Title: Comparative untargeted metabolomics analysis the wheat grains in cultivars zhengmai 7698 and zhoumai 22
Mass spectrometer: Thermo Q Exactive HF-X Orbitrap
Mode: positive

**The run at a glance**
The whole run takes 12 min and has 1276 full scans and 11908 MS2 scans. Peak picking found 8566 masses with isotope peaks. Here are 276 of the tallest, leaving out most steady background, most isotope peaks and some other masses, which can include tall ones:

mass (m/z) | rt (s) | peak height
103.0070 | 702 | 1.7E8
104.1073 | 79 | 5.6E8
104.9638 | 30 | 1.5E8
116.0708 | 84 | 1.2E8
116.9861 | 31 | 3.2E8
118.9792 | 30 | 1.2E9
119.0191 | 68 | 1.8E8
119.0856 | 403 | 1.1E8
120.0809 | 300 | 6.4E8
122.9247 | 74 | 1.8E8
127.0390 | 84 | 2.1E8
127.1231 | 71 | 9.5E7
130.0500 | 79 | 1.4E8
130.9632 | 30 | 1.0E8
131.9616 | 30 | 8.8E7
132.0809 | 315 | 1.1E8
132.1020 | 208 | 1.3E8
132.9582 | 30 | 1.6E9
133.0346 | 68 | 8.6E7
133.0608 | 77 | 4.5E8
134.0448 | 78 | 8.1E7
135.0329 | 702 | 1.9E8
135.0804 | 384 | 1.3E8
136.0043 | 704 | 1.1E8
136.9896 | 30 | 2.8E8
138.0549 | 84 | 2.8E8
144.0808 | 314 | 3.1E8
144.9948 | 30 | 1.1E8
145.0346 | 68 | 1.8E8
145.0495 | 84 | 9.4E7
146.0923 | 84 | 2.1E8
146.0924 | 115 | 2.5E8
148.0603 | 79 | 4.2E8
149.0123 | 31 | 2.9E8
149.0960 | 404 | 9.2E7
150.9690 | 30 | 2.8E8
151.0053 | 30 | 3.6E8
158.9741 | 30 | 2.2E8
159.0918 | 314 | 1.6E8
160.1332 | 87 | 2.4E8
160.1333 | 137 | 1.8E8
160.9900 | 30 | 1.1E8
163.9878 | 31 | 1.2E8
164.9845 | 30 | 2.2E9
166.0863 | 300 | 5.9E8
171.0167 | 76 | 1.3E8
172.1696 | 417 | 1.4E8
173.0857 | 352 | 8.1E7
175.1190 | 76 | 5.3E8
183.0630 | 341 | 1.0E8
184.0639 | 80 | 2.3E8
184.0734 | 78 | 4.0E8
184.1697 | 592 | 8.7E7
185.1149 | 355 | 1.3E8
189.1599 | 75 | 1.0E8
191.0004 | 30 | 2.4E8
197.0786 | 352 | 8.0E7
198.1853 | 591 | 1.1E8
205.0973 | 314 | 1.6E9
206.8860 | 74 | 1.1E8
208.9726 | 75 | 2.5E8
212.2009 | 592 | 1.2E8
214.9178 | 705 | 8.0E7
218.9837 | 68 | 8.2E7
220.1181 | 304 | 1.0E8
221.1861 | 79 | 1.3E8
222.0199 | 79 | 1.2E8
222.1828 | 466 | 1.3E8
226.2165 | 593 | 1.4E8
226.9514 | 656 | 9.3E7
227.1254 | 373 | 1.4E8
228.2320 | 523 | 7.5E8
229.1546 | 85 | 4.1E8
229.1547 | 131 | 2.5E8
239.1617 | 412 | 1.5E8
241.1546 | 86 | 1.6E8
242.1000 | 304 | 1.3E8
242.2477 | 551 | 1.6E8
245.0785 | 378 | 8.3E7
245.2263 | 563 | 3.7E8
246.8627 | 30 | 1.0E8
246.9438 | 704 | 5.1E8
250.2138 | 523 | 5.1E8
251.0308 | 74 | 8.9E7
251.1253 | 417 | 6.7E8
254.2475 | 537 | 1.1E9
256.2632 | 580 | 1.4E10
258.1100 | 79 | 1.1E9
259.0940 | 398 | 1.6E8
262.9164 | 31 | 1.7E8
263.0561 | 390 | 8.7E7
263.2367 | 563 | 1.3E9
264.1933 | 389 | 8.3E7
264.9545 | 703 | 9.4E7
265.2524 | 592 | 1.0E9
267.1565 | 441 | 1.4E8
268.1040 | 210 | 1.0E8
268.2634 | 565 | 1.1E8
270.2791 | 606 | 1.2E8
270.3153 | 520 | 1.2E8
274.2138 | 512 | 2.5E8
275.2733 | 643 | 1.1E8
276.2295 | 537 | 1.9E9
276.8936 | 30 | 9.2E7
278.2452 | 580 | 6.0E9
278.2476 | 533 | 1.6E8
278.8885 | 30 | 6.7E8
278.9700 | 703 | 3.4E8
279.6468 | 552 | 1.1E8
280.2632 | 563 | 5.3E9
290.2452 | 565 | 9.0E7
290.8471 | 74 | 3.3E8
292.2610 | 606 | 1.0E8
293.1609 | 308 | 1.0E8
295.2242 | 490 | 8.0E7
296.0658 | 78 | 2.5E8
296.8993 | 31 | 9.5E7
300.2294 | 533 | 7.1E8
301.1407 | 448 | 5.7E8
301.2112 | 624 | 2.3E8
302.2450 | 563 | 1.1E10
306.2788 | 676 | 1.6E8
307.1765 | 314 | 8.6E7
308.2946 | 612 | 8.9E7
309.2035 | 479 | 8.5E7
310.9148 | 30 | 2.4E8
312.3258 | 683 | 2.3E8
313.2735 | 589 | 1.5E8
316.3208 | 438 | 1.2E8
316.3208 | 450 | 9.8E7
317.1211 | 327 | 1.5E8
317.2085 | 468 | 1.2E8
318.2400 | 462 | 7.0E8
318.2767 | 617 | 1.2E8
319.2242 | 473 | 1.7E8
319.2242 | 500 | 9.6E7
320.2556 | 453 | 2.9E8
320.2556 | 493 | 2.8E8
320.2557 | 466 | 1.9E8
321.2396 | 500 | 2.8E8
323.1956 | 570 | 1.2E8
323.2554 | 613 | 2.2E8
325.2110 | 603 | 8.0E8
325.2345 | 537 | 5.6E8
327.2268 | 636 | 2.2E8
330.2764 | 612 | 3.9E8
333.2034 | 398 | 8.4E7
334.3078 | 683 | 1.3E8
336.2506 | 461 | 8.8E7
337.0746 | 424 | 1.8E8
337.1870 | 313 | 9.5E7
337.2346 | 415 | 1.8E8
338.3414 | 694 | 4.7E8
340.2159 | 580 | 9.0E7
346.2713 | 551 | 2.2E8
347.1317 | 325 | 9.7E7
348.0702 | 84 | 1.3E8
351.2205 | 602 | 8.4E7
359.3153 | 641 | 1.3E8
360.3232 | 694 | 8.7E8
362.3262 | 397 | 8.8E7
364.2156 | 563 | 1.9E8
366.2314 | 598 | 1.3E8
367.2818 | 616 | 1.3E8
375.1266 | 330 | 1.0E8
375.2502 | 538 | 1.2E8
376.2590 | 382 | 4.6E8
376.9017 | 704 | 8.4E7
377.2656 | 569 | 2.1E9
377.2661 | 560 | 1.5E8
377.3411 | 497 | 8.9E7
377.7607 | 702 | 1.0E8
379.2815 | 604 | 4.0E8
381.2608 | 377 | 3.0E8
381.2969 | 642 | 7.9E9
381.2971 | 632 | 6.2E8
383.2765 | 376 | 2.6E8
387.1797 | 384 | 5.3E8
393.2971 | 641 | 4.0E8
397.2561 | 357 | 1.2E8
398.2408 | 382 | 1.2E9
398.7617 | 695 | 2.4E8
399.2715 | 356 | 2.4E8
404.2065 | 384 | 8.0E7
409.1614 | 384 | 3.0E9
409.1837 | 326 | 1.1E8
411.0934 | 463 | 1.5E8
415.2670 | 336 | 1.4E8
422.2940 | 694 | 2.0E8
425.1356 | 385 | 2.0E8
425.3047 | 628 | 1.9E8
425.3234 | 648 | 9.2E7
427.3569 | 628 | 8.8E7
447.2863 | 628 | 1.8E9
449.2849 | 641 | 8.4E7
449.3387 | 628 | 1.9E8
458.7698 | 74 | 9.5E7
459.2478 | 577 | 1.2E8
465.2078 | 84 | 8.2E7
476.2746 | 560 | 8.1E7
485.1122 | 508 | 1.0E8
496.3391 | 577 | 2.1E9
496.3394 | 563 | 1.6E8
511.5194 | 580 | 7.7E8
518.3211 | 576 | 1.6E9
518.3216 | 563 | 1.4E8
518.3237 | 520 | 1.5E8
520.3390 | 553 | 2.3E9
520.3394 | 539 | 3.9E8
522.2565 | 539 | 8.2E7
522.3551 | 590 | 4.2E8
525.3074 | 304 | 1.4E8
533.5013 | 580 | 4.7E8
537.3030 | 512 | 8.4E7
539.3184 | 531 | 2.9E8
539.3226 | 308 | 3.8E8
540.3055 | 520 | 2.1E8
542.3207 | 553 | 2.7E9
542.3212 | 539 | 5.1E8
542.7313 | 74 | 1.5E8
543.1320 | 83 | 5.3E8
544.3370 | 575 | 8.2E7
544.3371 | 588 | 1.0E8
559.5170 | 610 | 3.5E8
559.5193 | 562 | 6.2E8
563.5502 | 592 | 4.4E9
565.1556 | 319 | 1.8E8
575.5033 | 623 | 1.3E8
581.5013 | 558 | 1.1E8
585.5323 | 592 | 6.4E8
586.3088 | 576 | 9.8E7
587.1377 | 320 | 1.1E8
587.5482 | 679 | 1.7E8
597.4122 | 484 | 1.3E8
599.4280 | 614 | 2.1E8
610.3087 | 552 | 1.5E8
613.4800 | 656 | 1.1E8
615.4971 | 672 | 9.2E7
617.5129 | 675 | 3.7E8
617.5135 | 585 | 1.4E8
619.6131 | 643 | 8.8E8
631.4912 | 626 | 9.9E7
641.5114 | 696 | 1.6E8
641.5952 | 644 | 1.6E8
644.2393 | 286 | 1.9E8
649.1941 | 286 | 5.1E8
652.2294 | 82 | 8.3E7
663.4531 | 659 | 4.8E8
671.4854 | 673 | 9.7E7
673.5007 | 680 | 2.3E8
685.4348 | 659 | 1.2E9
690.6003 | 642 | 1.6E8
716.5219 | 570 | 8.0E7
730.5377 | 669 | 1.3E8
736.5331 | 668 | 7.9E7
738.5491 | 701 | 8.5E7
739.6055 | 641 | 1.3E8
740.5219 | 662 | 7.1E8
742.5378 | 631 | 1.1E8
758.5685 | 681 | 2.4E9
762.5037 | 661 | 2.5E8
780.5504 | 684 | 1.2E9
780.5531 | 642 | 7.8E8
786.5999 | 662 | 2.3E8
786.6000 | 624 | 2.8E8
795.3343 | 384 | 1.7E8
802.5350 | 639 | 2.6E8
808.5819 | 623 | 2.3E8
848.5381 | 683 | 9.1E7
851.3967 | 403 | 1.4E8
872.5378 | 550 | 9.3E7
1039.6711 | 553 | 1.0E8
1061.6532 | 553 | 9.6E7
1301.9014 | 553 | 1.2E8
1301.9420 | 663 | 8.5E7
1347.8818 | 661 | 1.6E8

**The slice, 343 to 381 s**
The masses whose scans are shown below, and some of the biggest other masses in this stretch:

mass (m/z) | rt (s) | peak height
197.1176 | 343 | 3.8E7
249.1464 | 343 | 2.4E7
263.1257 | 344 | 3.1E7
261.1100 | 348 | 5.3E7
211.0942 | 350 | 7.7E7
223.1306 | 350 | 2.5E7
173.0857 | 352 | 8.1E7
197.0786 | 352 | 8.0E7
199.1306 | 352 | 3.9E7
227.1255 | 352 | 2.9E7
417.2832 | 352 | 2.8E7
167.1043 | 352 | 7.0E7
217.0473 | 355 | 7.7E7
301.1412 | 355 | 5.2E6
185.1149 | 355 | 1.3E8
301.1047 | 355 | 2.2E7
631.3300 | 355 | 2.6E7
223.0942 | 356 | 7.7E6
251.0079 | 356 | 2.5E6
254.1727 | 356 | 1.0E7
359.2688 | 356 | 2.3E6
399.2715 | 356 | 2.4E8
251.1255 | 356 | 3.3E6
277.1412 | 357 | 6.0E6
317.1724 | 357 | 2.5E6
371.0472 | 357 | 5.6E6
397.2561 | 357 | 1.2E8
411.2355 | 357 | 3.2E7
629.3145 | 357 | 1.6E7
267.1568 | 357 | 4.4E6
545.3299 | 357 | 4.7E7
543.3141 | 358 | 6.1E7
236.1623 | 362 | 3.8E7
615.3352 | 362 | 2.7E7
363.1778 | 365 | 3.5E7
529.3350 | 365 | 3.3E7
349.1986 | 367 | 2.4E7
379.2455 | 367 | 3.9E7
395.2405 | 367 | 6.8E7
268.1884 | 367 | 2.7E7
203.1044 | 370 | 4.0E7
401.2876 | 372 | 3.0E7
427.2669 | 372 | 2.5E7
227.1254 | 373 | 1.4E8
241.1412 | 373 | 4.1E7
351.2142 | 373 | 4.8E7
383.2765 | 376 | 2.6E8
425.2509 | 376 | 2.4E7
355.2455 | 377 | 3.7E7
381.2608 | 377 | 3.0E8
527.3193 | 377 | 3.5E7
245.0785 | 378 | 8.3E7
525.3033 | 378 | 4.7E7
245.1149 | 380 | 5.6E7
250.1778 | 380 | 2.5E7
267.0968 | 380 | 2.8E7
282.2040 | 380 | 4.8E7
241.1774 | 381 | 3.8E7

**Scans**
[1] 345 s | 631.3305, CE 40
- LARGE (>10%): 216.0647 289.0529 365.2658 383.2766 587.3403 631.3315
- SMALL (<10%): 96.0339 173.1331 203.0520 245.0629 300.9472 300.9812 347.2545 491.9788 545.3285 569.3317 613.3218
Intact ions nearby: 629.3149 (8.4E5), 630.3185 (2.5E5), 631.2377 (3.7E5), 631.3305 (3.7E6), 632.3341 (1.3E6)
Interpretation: Ion C29H52NaO13+, likely [M+Na]+ of C29H52O13; structure open.
Assigned peaks:
- 173.1331 C13H17+
- 245.0629 C8H14NaO7+
- 289.0529 C9H14NaO9+
- 365.2658 C20H38NaO4+
- 383.2766 C20H40NaO5+
- 545.3285 C26H50NaO10+ (loss of C3H2O3)
- 569.3317 C28H50NaO10+ (loss of CH2O3)
- 587.3403 C28H52NaO11+ (loss of CO2)
- 613.3218 C29H50NaO12+ (loss of H2O)
- 631.3315 precursor

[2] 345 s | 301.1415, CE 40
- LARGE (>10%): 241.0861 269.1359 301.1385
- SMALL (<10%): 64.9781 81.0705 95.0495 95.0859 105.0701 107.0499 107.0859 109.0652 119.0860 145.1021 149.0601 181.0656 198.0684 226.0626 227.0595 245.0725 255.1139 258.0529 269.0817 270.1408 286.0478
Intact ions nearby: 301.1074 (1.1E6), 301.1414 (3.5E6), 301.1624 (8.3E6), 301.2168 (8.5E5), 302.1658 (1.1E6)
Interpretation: Best ion formula, uncertain: C16H22NaO4+. This scan alone may not settle the call. The spectrum may be mixed.

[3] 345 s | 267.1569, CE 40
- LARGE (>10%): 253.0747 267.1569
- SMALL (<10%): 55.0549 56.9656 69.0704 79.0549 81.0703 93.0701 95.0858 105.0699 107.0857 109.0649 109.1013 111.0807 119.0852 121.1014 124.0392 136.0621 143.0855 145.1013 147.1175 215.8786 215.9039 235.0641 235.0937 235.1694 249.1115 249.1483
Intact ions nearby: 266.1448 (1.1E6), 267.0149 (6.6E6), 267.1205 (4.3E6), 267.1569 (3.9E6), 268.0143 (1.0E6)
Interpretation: Best ion formula, uncertain: C13H24NaO4+. This spectrum alone may not be enough to confirm it. The spectrum may be mixed.

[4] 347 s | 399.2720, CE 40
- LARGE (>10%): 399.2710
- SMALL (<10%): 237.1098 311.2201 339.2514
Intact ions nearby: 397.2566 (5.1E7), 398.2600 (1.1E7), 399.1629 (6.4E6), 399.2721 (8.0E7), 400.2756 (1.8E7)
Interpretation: Best ion formula, uncertain: C20H40NaO6+.
Assigned peaks:
- 311.2201 C16H32NaO4+ (loss of C4H8O2)
- 339.2514 C18H36NaO4+ (loss of C2H4O2)
- 399.2710 precursor

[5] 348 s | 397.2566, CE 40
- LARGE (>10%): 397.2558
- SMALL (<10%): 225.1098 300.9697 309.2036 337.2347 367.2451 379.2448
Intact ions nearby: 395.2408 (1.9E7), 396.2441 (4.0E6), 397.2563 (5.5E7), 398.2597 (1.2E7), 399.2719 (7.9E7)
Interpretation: Ion C20H38NaO6+, likely [M+Na]+ of C20H38O6; structure open.
Assigned peaks:
- 225.1098 C10H18NaO4+
- 309.2036 C16H30NaO4+ (loss of C4H8O2)
- 337.2347 C18H34NaO4+ (loss of C2H4O2)
- 367.2451 C19H36NaO5+ (loss of CH2O)
- 379.2448 C20H36NaO5+ (loss of H2O)
- 397.2558 precursor

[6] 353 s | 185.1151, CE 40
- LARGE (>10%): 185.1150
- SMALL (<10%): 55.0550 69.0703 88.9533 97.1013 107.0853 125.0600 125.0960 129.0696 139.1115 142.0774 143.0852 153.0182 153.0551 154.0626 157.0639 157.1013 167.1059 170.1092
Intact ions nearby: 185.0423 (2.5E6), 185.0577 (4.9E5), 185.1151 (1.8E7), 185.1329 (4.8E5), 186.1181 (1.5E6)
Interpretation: Losses from the precursor: H2O to 167.1059. By mass alone: 125.0600 C7H9O2+, 107.0853 C8H11+.

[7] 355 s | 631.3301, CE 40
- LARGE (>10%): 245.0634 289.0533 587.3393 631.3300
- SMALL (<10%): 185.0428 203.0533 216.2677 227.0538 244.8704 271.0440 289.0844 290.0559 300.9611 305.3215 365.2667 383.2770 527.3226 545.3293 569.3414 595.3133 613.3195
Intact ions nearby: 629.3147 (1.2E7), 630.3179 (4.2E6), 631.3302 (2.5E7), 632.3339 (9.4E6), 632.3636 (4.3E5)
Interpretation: Ion C29H52NaO13+, likely [M+Na]+ of C29H52O13; structure open.
Assigned peaks:
- 203.0533 C6H12NaO6+
- 245.0634 C8H14NaO7+
- 271.0440 C9H12NaO8+
- 289.0533 C9H14NaO9+
- 365.2667 C20H38NaO4+
- 383.2770 C20H40NaO5+
- 545.3293 C26H50NaO10+ (loss of C3H2O3)
- 587.3393 C28H52NaO11+ (loss of CO2)
- 613.3195 C29H50NaO12+ (loss of H2O)
- 631.3300 precursor

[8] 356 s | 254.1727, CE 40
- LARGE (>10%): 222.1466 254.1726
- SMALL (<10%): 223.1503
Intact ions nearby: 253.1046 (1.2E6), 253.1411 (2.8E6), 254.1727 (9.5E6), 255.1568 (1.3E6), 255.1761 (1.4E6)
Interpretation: Best ion formula, uncertain: C12H25NNaO3+. Another ion of the same compound would help confirm this.
Assigned peaks:
- 222.1466 C11H21NNaO2+ (loss of CH4O)
- 254.1726 precursor

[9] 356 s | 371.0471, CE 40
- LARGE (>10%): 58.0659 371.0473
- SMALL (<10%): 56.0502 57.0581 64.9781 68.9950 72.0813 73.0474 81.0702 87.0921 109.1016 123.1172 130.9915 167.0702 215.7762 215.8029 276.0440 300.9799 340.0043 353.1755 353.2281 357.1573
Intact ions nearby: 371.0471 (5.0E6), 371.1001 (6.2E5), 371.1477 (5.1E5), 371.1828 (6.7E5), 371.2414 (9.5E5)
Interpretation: By mass alone: 72.0813 C4H10N+, 58.0659 C3H8N+, 56.0502 C3H6N+.

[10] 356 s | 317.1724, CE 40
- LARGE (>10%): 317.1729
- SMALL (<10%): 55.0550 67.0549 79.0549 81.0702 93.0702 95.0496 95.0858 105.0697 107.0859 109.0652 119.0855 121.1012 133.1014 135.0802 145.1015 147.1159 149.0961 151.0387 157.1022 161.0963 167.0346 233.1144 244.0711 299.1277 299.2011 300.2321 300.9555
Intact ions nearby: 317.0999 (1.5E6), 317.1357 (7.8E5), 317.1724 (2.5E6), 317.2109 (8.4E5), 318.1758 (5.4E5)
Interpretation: Best ion formula, uncertain: C17H26NaO4+. The spectrum may be mixed.
Assigned peaks:
- 55.0550 C4H7+
- 67.0549 C5H7+
- 79.0549 C6H7+
- 81.0702 C6H9+
- 93.0702 C7H9+
- 95.0496 C6H7O+
- 95.0858 C7H11+
- 105.0697 C8H9+
- 107.0859 C8H11+
- 109.0652 C7H9O+
- 119.0855 C9H11+
- 121.1012 C9H13+
- 133.1014 C10H13+
- 135.0802 C9H11O+
- 145.1015 C11H13+
- 149.0961 C10H13O+
- 151.0387 C8H7O3+
- 157.1022 C12H13+
- 161.0963 C11H13O+
- 167.0346 C8H7O4+
- 233.1144 C12H18NaO3+ (loss of C5H8O)
- 317.1729 precursor

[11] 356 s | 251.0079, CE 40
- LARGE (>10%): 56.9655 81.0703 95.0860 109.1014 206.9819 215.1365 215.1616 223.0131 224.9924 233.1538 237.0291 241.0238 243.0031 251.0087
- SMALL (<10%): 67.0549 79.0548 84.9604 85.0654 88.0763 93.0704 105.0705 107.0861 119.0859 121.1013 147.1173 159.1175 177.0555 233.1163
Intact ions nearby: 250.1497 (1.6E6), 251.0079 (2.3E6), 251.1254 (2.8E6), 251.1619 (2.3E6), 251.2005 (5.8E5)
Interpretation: Losses from the precursor: CO to 223.0131. The spectrum may be mixed.

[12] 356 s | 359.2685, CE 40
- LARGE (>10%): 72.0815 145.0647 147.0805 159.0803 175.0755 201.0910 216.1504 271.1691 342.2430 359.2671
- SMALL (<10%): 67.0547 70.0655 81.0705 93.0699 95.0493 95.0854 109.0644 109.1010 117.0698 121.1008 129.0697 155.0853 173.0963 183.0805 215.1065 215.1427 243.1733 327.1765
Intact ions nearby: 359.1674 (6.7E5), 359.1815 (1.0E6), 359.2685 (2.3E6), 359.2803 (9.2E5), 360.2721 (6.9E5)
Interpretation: Losses from the precursor: NH3 to 342.2430. Ranked ion formulas (unconfirmed): C22H35N2O2+, score 0.95. If right, neutral C22H34N2O2, [M+H]+. If C22H35N2O2+: peaks explained: 342.2430 C22H32NO2+, 271.1691 C18H23O2+, 215.1427 C15H19O+, 215.1065 C14H15O2+, 201.0910 C13H13O2+, 183.0805 C13H11O+, 175.0755 C11H11O2+, 173.0963 C12H13O+, 159.0803 C11H11O+, 155.0853 C12H11+, 147.0805 C10H11O+, 145.0647 C10H9O+, 129.0697 C10H9+, 121.1008 C9H13+, 117.0698 C9H9+, 109.1010 C8H13+, 109.0644 C7H9O+, 95.0854 C7H11+, 95.0493 C6H7O+, 93.0699 C7H9+, 81.0705 C6H9+, 72.0815 C4H10N+, 70.0655 C4H8N+, 67.0547 C5H7+. The spectrum may be mixed.

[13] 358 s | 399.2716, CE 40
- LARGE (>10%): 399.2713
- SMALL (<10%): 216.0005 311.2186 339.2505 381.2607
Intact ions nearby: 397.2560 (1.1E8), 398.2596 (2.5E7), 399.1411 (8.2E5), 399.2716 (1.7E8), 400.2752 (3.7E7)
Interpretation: Best ion formula, uncertain: C20H40NaO6+.
Assigned peaks:
- 311.2186 C16H32NaO4+ (loss of C4H8O2)
- 339.2505 C18H36NaO4+ (loss of C2H4O2)
- 381.2607 C20H38NaO5+ (loss of H2O)
- 399.2713 precursor

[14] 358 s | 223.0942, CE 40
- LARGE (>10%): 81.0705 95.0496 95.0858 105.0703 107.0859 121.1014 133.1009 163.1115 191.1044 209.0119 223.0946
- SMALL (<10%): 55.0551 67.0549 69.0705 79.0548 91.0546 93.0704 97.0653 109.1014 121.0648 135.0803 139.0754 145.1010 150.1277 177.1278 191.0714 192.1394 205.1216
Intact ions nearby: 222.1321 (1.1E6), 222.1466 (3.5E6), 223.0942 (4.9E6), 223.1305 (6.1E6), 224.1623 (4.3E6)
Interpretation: Best ion formula, uncertain: C10H16NaO4+. This spectrum alone may not be enough to confirm it. The spectrum may be mixed.

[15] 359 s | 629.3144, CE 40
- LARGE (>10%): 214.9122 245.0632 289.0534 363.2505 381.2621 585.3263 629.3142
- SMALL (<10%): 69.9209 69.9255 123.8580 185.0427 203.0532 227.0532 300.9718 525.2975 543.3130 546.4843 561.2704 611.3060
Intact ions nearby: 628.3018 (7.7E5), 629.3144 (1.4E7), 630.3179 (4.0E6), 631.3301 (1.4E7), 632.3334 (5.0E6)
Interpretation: Ion C29H50NaO13+, likely [M+Na]+ of C29H50O13; structure open.
Assigned peaks:
- 203.0532 C6H12NaO6+
- 245.0632 C8H14NaO7+
- 289.0534 C9H14NaO9+
- 363.2505 C20H36NaO4+
- 381.2621 C20H38NaO5+
- 543.3130 C26H48NaO10+ (loss of C3H2O3)
- 585.3263 C28H50NaO11+ (loss of CO2)
- 611.3060 C29H48NaO12+ (loss of H2O)
- 629.3142 precursor

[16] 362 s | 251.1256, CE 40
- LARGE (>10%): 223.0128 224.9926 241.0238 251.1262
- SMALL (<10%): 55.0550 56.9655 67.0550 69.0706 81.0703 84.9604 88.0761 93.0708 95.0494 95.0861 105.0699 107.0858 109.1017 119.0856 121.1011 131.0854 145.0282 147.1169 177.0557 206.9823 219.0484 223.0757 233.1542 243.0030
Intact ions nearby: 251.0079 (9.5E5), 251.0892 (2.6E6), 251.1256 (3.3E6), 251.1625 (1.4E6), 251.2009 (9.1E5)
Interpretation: Ion C12H20NaO4+, likely [M+Na]+ of C12H20O4; structure open. The spectrum may be mixed.

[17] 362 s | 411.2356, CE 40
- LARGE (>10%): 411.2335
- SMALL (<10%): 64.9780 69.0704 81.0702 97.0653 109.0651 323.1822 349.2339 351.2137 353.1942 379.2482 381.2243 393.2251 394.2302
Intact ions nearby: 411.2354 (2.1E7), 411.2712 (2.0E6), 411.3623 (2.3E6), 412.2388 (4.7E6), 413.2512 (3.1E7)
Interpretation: Losses from the precursor: H2O to 393.2251. Ranked ion formulas (unconfirmed): C20H36NaO7+, score 0.71; C17H35N2O9+, score 0.20. If right, neutral C20H36O7, [M+Na]+. If C20H36NaO7+: assigned product ions: 393.2251 C20H34NaO6+, 381.2243 C19H34NaO6+, 353.1942 C17H30NaO6+, 351.2137 C18H32NaO5+, 109.0651 C7H9O+, 97.0653 C6H9O+, 81.0702 C6H9+, 69.0704 C5H9+.

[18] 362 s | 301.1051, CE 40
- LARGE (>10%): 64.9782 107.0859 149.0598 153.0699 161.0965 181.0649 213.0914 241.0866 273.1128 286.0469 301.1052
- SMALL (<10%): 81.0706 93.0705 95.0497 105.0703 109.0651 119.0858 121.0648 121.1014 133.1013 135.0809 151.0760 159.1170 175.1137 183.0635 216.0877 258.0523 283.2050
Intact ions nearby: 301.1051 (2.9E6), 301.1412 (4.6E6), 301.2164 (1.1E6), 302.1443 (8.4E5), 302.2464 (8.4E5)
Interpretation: Best ion formula, uncertain: C15H18NaO5+. This scan alone may not settle the call. The spectrum may be mixed.
Assigned peaks:
- 81.0706 C6H9+
- 93.0705 C7H9+
- 95.0497 C6H7O+
- 105.0703 C8H9+
- 107.0859 C8H11+
- 109.0651 C7H9O+
- 119.0858 C9H11+
- 121.0648 C8H9O+
- 121.1014 C9H13+
- 133.1013 C10H13+
- 135.0809 C9H11O+
- 149.0598 C9H9O2+
- 151.0760 C9H11O2+
- 153.0699 C12H9+
- 159.1170 C12H15+
- 161.0965 C11H13O+
- 181.0649 C13H9O+
- 183.0635 C7H12NaO4+
- 213.0914 C14H13O2+
- 241.0866 C15H13O3+
- 301.1052 precursor

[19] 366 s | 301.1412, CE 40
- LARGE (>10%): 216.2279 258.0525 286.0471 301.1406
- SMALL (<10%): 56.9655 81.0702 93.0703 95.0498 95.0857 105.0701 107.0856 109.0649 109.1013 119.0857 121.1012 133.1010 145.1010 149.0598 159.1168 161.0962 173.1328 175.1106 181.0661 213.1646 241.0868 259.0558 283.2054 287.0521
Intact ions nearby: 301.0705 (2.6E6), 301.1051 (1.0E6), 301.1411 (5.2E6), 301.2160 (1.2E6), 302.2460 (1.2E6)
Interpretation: Best ion formula, uncertain: C16H22NaO4+. The spectrum may be mixed.

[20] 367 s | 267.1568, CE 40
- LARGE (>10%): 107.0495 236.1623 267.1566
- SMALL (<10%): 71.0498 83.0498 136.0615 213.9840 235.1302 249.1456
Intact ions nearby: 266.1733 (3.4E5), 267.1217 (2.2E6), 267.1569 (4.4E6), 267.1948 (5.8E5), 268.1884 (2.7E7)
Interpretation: Best ion formula, uncertain: C13H24NaO4+. Another ion of the same compound would help confirm this.

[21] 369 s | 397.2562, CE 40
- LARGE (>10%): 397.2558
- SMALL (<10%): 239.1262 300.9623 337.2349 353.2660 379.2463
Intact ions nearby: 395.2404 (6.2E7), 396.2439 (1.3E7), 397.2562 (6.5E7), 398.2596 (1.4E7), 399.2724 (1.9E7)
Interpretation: Ion C20H38NaO6+, likely [M+Na]+ of C20H38O6; structure open.
Assigned peaks:
- 239.1262 C11H20NaO4+
- 337.2349 C18H34NaO4+ (loss of C2H4O2)
- 353.2660 C19H38NaO4+ (loss of CO2)
- 379.2463 C20H36NaO5+ (loss of H2O)
- 397.2558 precursor

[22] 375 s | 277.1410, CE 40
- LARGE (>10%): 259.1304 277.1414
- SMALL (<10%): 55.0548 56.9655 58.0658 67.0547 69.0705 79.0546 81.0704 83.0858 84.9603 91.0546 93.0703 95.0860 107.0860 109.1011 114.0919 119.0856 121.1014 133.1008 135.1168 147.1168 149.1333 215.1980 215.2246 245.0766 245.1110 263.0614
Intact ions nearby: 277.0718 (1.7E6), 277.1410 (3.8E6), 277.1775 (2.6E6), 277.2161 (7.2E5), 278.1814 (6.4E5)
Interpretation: Ion C14H22NaO4+, likely [M+Na]+ of C14H22O4; structure open.
Assigned peaks:
- 55.0548 C4H7+
- 67.0547 C5H7+
- 69.0705 C5H9+
- 79.0546 C6H7+
- 81.0704 C6H9+
- 83.0858 C6H11+
- 91.0546 C7H7+
- 93.0703 C7H9+
- 95.0860 C7H11+
- 107.0860 C8H11+
- 109.1011 C8H13+
- 119.0856 C9H11+
- 121.1014 C9H13+
- 133.1008 C10H13+
- 135.1168 C10H15+
- 147.1168 C11H15+
- 149.1333 C11H17+
- 259.1304 C14H20NaO3+ (loss of H2O)
- 277.1414 precursor

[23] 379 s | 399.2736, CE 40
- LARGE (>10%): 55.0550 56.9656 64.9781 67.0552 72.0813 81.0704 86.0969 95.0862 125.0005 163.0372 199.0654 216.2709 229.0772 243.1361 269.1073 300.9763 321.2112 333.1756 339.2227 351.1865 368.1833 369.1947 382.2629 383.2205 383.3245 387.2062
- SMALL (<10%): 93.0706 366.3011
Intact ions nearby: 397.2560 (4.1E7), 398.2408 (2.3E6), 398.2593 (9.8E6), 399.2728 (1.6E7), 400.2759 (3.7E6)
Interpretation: By mass alone: 95.0862 C7H11+, 93.0706 C7H9+, 86.0969 C5H12N+, 81.0704 C6H9+, 72.0813 C4H10N+, 67.0552 C5H7+, 55.0550 C4H7+.

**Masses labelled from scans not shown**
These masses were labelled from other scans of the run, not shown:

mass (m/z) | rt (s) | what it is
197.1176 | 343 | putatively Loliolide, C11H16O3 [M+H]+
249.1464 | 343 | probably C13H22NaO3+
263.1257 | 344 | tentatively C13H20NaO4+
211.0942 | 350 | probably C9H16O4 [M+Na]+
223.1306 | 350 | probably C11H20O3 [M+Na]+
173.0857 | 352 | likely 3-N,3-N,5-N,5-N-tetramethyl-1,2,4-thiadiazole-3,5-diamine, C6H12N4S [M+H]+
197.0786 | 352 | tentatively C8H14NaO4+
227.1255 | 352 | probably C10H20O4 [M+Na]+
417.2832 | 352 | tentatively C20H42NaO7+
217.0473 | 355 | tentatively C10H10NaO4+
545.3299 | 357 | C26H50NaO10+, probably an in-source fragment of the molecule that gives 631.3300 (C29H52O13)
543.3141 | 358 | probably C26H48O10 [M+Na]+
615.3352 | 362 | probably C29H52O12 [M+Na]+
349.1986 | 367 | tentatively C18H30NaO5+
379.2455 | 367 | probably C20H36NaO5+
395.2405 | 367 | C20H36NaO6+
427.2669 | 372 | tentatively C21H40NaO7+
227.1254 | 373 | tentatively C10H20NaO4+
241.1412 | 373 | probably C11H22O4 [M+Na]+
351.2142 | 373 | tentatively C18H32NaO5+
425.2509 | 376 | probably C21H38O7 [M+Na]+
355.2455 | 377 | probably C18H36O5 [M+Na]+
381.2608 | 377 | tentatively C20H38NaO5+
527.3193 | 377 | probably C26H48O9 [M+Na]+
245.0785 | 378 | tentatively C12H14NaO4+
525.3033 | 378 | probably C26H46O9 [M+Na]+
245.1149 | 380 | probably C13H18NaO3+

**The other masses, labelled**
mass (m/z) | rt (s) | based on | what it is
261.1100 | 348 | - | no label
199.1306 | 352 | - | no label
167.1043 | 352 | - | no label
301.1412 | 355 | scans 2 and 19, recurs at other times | tentatively C16H22NaO4+ (the spectrum may be mixed) (perhaps background, or a peak's tail)
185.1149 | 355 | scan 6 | no label
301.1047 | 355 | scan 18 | tentatively C15H18NaO5+ (the spectrum may be mixed)
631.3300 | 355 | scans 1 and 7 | probably C29H52O13 [M+Na]+
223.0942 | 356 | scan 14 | tentatively C10H16NaO4+ (the spectrum may be mixed)
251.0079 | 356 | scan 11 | no label
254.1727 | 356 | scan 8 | tentatively C12H25NNaO3+
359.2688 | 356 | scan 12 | no label
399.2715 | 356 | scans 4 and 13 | tentatively C20H40NaO6+
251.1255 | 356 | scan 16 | probably C12H20O4 [M+Na]+ (the spectrum may be mixed)
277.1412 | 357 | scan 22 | probably C14H22O4 [M+Na]+
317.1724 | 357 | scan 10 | tentatively C17H26NaO4+ (the spectrum may be mixed)
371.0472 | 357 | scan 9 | no label
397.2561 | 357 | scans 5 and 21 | probably C20H38O6 [M+Na]+
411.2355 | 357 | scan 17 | no label
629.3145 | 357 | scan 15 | probably C29H50O13 [M+Na]+
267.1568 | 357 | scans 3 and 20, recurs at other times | tentatively C13H24NaO4+ (the spectrum may be mixed) (perhaps background, or a peak's tail)
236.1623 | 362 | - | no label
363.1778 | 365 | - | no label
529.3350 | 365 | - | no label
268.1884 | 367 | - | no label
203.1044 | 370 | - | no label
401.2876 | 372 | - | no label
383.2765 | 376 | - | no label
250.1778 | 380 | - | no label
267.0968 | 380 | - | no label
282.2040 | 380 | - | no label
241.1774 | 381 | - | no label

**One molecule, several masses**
- At 355 s, 2 masses probably come from one molecule, C29H52O13: 631.3300 [M+Na]+ and 545.3299 fragment.